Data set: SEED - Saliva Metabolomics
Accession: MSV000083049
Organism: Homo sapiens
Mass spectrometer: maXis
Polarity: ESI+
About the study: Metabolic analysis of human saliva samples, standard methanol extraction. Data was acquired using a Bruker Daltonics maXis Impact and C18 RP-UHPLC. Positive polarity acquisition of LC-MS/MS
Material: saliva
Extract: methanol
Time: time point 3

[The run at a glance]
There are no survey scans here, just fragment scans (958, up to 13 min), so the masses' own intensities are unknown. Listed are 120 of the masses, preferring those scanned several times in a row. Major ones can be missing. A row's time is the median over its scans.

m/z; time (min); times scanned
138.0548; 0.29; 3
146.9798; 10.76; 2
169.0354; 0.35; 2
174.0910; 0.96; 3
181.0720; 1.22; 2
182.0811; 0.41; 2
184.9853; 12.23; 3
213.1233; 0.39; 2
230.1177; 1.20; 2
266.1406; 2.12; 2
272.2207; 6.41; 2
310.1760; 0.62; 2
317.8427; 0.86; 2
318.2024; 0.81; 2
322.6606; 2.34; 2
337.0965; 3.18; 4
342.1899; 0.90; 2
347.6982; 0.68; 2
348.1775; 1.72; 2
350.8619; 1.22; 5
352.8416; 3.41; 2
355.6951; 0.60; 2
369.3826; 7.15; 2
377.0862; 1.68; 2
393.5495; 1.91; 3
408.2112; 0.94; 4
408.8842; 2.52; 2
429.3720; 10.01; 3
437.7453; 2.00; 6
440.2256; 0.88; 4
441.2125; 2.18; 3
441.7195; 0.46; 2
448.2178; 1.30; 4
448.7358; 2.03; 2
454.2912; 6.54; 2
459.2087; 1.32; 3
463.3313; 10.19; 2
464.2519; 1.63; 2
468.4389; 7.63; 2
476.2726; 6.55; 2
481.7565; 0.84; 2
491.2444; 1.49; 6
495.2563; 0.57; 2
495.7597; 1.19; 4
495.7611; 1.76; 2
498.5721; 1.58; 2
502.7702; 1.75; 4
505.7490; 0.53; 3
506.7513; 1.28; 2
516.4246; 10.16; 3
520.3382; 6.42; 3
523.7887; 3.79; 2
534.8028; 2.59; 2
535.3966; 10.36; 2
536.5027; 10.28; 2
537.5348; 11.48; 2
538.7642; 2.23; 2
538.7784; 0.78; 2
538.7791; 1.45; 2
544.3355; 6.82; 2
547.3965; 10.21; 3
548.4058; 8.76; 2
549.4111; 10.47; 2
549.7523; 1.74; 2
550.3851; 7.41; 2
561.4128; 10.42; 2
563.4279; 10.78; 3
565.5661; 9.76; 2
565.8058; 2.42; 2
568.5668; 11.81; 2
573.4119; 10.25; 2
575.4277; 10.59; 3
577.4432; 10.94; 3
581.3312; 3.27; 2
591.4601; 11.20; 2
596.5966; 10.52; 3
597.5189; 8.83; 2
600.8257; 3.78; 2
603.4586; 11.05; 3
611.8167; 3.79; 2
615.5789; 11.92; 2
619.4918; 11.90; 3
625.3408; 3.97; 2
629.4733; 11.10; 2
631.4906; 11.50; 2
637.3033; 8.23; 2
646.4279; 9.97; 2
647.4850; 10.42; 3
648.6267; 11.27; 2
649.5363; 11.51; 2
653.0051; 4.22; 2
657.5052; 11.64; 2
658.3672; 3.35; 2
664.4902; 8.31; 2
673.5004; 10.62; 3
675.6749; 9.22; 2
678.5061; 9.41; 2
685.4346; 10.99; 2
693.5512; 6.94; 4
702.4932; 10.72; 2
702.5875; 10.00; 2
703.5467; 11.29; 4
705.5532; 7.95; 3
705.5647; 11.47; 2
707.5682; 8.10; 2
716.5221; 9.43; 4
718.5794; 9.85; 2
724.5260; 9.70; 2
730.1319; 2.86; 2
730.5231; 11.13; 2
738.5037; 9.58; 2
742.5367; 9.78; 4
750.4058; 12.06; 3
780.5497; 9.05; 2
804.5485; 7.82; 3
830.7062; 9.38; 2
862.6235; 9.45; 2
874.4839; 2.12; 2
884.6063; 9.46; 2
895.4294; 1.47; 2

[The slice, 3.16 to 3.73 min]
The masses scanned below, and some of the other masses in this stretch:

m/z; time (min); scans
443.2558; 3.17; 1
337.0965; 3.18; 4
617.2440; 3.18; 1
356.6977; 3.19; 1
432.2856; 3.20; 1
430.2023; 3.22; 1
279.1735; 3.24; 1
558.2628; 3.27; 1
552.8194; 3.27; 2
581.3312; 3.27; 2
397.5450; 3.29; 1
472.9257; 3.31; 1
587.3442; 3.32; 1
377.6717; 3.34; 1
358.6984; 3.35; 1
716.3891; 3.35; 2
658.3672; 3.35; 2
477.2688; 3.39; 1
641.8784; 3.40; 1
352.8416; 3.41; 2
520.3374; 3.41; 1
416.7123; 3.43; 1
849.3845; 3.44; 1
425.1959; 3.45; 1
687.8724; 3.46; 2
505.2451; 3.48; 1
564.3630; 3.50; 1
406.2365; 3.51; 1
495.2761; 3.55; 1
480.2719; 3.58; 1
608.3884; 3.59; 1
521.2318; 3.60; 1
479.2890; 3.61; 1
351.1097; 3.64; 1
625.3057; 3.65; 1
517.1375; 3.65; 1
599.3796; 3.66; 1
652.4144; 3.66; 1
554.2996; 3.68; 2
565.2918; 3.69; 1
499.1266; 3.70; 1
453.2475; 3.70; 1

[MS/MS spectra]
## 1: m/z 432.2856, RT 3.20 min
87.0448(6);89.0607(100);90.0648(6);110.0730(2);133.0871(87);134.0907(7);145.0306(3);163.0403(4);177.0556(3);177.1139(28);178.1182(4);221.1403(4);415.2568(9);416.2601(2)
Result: Ion formula probably C20H39N4O6+. What was isolated is the M+1 isotope of that ion.

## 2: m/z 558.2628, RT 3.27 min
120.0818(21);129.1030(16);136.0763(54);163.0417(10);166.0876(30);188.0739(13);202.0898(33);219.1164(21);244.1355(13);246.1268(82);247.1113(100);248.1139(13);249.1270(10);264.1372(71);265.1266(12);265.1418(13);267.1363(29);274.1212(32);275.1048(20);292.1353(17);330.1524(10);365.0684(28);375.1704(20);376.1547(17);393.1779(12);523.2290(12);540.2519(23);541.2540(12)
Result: Formula only (level 4): C27H33F2N7O4, [M+H]+.
Annotated peaks:
540.2519: C27H32F2N7O3+ loss of H2O
365.0684: C13H9F2N7O4+•
330.1524: C17H18F2N5+
202.0898: C7H10F2N5+
188.0739: C6H8F2N5+
166.0876: C6H13FNO3+
136.0763: C5H11FNO2+
120.0818: C5H11FNO+

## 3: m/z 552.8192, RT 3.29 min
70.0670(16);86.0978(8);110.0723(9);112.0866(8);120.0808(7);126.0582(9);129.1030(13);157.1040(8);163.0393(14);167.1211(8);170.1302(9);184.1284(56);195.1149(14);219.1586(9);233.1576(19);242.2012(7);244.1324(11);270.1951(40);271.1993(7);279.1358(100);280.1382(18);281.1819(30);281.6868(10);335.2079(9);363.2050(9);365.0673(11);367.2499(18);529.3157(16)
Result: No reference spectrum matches. No confident formula. Low-mass fragments fit 120.0808 C8H10N+.

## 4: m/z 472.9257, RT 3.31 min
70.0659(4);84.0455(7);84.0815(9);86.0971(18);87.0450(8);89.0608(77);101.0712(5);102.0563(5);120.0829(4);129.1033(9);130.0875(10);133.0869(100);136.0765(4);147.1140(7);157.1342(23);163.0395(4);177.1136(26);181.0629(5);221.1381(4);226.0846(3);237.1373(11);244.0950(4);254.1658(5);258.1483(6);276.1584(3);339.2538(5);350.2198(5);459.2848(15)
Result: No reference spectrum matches. No confident formula. Low-mass fragments fit 86.0971 C5H12N+, 84.0815 C5H10N+.

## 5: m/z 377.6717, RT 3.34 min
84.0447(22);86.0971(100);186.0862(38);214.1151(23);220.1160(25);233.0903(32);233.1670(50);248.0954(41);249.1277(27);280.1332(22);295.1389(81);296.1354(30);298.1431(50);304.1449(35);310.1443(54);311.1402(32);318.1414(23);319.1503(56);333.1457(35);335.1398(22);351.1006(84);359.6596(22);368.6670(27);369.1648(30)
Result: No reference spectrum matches. No confident formula. Neutral losses: H2O to 359.6596. Low-mass fragments fit 86.0971 C5H12N+, 84.0447 C4H6NO+.

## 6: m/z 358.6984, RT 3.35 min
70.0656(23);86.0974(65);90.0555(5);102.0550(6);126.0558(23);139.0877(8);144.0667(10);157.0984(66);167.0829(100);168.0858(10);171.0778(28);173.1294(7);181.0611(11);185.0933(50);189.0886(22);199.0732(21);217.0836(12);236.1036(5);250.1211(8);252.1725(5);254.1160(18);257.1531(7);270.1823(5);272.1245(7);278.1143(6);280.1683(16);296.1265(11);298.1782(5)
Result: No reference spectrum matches. No confident formula. Low-mass fragments fit 102.0550 C4H8NO2+, 90.0555 C3H8NO2+, 70.0656 C4H8N+.

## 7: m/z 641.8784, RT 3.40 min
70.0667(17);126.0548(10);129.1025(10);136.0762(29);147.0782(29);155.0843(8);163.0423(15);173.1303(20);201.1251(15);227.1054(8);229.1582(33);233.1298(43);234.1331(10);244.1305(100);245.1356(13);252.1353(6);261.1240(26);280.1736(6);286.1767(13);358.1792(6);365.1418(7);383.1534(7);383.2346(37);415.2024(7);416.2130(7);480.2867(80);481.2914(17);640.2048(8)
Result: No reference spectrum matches. No confident formula. Low-mass fragments fit 155.0843 C12H11+, 136.0762 C8H10NO+, 129.1025 C6H13N2O+.

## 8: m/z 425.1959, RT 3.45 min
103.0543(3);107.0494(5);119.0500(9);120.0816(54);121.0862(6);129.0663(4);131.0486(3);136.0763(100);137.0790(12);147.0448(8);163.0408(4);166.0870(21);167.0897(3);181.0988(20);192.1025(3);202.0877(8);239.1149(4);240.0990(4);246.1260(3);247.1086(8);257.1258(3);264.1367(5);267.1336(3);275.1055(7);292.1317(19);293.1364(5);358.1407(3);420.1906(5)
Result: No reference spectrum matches. No confident formula. Low-mass fragments fit 136.0763 C8H10NO+, 107.0494 C7H7O+.

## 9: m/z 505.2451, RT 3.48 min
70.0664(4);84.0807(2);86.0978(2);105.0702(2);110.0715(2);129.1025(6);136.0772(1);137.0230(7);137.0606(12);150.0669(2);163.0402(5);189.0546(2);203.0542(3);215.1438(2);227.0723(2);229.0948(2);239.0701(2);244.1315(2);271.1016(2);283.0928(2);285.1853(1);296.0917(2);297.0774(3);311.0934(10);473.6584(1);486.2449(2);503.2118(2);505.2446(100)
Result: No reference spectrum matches. No confident formula. Low-mass fragments fit 129.1025 C6H13N2O+, 105.0702 C8H9+, 84.0807 C5H10N+.

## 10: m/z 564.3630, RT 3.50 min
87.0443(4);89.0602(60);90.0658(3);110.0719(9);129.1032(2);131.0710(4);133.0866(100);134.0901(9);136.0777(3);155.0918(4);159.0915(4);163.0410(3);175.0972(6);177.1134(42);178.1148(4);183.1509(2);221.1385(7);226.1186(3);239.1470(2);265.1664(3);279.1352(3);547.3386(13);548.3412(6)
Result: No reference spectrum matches. No confident formula. Neutral losses: NH3 to 547.3386. Low-mass fragments fit 89.0602 C4H9O2+.

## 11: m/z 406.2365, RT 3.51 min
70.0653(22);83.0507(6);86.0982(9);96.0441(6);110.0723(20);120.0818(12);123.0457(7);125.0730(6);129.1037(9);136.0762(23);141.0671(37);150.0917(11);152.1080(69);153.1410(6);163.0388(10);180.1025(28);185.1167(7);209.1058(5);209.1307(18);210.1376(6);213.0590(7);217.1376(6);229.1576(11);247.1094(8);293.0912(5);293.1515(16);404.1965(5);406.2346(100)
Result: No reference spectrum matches. No confident formula. Low-mass fragments fit 150.0917 C9H12NO+, 136.0762 C8H10NO+, 70.0653 C4H8N+.

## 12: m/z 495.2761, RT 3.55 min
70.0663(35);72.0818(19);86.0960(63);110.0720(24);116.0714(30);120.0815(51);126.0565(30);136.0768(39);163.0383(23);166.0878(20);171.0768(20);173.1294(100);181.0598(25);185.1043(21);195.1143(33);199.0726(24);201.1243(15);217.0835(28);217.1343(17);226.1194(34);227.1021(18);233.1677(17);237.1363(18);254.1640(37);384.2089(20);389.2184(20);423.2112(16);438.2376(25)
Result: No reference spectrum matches. No confident formula. Low-mass fragments fit 86.0960 C5H12N+.

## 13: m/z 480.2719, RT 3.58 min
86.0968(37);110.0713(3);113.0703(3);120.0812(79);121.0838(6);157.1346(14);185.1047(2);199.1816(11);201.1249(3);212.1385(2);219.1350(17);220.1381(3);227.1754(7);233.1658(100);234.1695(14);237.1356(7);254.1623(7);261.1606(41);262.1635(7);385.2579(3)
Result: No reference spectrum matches. No confident formula. Low-mass fragments fit 120.0812 C8H10N+, 86.0968 C5H12N+.

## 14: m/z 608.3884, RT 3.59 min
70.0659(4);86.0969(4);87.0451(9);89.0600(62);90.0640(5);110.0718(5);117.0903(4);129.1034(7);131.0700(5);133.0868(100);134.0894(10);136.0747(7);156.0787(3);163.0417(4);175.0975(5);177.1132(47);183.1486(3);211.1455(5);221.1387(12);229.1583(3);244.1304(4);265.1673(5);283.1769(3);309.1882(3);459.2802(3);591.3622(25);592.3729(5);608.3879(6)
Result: Composition C26H58NO14+; not identified further.

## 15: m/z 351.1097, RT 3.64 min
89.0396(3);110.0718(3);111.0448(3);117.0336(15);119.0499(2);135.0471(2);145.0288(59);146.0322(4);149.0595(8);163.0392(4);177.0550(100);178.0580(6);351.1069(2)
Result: Composition C17H19O8+; not identified further.
Annotated peaks:
351.1069: precursor
177.0550: C10H9O3+
149.0595: C9H9O2+
145.0288: C9H5O2+
117.0336: C8H5O+

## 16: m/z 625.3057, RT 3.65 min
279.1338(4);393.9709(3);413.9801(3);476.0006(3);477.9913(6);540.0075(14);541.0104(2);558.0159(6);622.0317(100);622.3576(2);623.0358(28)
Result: Ion formula probably C29H45N4O11+. A better scan would help confirm this. Some main peaks are unassigned, so the spectrum may be mixed.

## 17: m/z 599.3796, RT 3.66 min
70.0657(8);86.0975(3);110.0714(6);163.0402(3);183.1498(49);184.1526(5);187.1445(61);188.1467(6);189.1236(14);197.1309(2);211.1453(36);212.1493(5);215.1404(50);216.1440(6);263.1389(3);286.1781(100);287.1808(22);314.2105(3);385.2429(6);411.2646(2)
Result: C28H51N6O8+; most likely C28H50N6O8 as [M+H]+. No structure assigned. Likely class: Polypeptides.
Annotated peaks:
385.2429: C18H33N4O5+
286.1781: C18H24NO2+
215.1404: C13H17N3+•
189.1236: C8H17N2O3+
187.1445: C9H19N2O2+
183.1498: C10H19N2O+
110.0714: C5H8N3+
70.0657: C4H8N+

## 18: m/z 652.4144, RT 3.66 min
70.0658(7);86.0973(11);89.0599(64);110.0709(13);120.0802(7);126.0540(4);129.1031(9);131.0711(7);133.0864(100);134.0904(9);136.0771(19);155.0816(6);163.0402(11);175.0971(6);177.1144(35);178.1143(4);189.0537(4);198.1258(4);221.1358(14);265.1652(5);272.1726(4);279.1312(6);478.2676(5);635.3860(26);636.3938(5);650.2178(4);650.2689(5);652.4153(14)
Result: Composition C28H62NO15+; not identified further.
Annotated peaks:
652.4153: precursor
635.3860: C28H59O15+ loss of NH3
265.1652: C12H25O6+
189.0537: C11H9O3+
177.1144: C11H15NO+•
133.0864: C6H13O3+
89.0599: C4H9O2+

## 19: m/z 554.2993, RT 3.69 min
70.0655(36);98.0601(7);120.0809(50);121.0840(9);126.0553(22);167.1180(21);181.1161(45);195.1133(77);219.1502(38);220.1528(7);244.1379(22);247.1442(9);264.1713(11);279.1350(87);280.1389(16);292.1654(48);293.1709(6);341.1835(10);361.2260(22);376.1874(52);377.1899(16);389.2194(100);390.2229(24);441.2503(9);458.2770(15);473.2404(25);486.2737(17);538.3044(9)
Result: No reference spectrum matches. No confident formula. Low-mass fragments fit 167.1180 C9H15N2O+, 126.0553 C6H8NO2+, 120.0809 C8H10N+, 98.0601 C5H8NO+, 70.0655 C4H8N+.

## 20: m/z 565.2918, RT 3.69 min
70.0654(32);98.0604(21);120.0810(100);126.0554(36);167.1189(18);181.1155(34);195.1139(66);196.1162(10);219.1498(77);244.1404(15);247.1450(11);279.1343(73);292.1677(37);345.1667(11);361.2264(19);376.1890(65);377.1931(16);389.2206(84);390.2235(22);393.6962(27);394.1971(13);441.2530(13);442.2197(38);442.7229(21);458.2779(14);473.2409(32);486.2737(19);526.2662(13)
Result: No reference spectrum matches. No confident formula. Low-mass fragments fit 126.0554 C6H8NO2+, 120.0810 C8H10N+, 98.0604 C5H8NO+, 70.0654 C4H8N+.

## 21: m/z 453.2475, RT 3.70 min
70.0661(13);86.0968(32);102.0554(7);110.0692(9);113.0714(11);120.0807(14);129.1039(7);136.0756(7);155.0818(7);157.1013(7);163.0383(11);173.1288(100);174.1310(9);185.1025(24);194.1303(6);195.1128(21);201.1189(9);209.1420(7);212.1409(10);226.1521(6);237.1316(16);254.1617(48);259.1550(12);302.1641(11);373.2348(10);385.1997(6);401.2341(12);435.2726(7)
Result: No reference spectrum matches. No confident formula. Low-mass fragments fit 157.1013 C12H13+, 136.0756 C8H10NO+, 120.0807 C8H10N+, 113.0714 C5H9N2O+, 102.0554 C4H8NO2+, 86.0968 C5H12N+.

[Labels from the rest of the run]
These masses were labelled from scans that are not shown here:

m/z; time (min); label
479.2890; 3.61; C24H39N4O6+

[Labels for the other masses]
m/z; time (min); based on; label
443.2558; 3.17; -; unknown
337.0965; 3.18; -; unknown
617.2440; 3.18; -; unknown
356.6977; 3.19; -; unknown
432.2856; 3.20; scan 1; perhaps an isotope peak of C20H39N4O6+
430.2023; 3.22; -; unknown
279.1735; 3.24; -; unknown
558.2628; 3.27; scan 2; probably C27H33F2N7O4 [M+H]+
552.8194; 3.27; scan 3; unknown
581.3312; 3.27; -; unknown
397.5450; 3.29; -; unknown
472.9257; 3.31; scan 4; unknown
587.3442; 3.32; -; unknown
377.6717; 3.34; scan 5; unknown
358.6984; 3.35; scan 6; unknown
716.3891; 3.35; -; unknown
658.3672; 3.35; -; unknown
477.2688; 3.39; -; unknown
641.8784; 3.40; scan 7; unknown
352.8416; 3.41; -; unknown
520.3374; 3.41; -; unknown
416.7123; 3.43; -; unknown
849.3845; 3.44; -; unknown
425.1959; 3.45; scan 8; unknown
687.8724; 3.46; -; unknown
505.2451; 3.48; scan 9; unknown
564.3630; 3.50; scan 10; unknown
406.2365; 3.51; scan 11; unknown
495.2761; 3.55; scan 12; unknown
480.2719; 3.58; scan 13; unknown
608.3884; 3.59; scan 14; probably C26H58NO14+
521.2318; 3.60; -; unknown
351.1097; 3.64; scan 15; C17H19O8+
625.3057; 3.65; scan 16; tentatively C29H45N4O11+ (the spectrum may be mixed)
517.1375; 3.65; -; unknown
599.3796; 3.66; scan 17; probably C28H50N6O8 [M+H]+
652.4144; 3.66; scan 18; C28H62NO15+
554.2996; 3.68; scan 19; unknown
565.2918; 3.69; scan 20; unknown
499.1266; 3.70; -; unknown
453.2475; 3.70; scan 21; unknown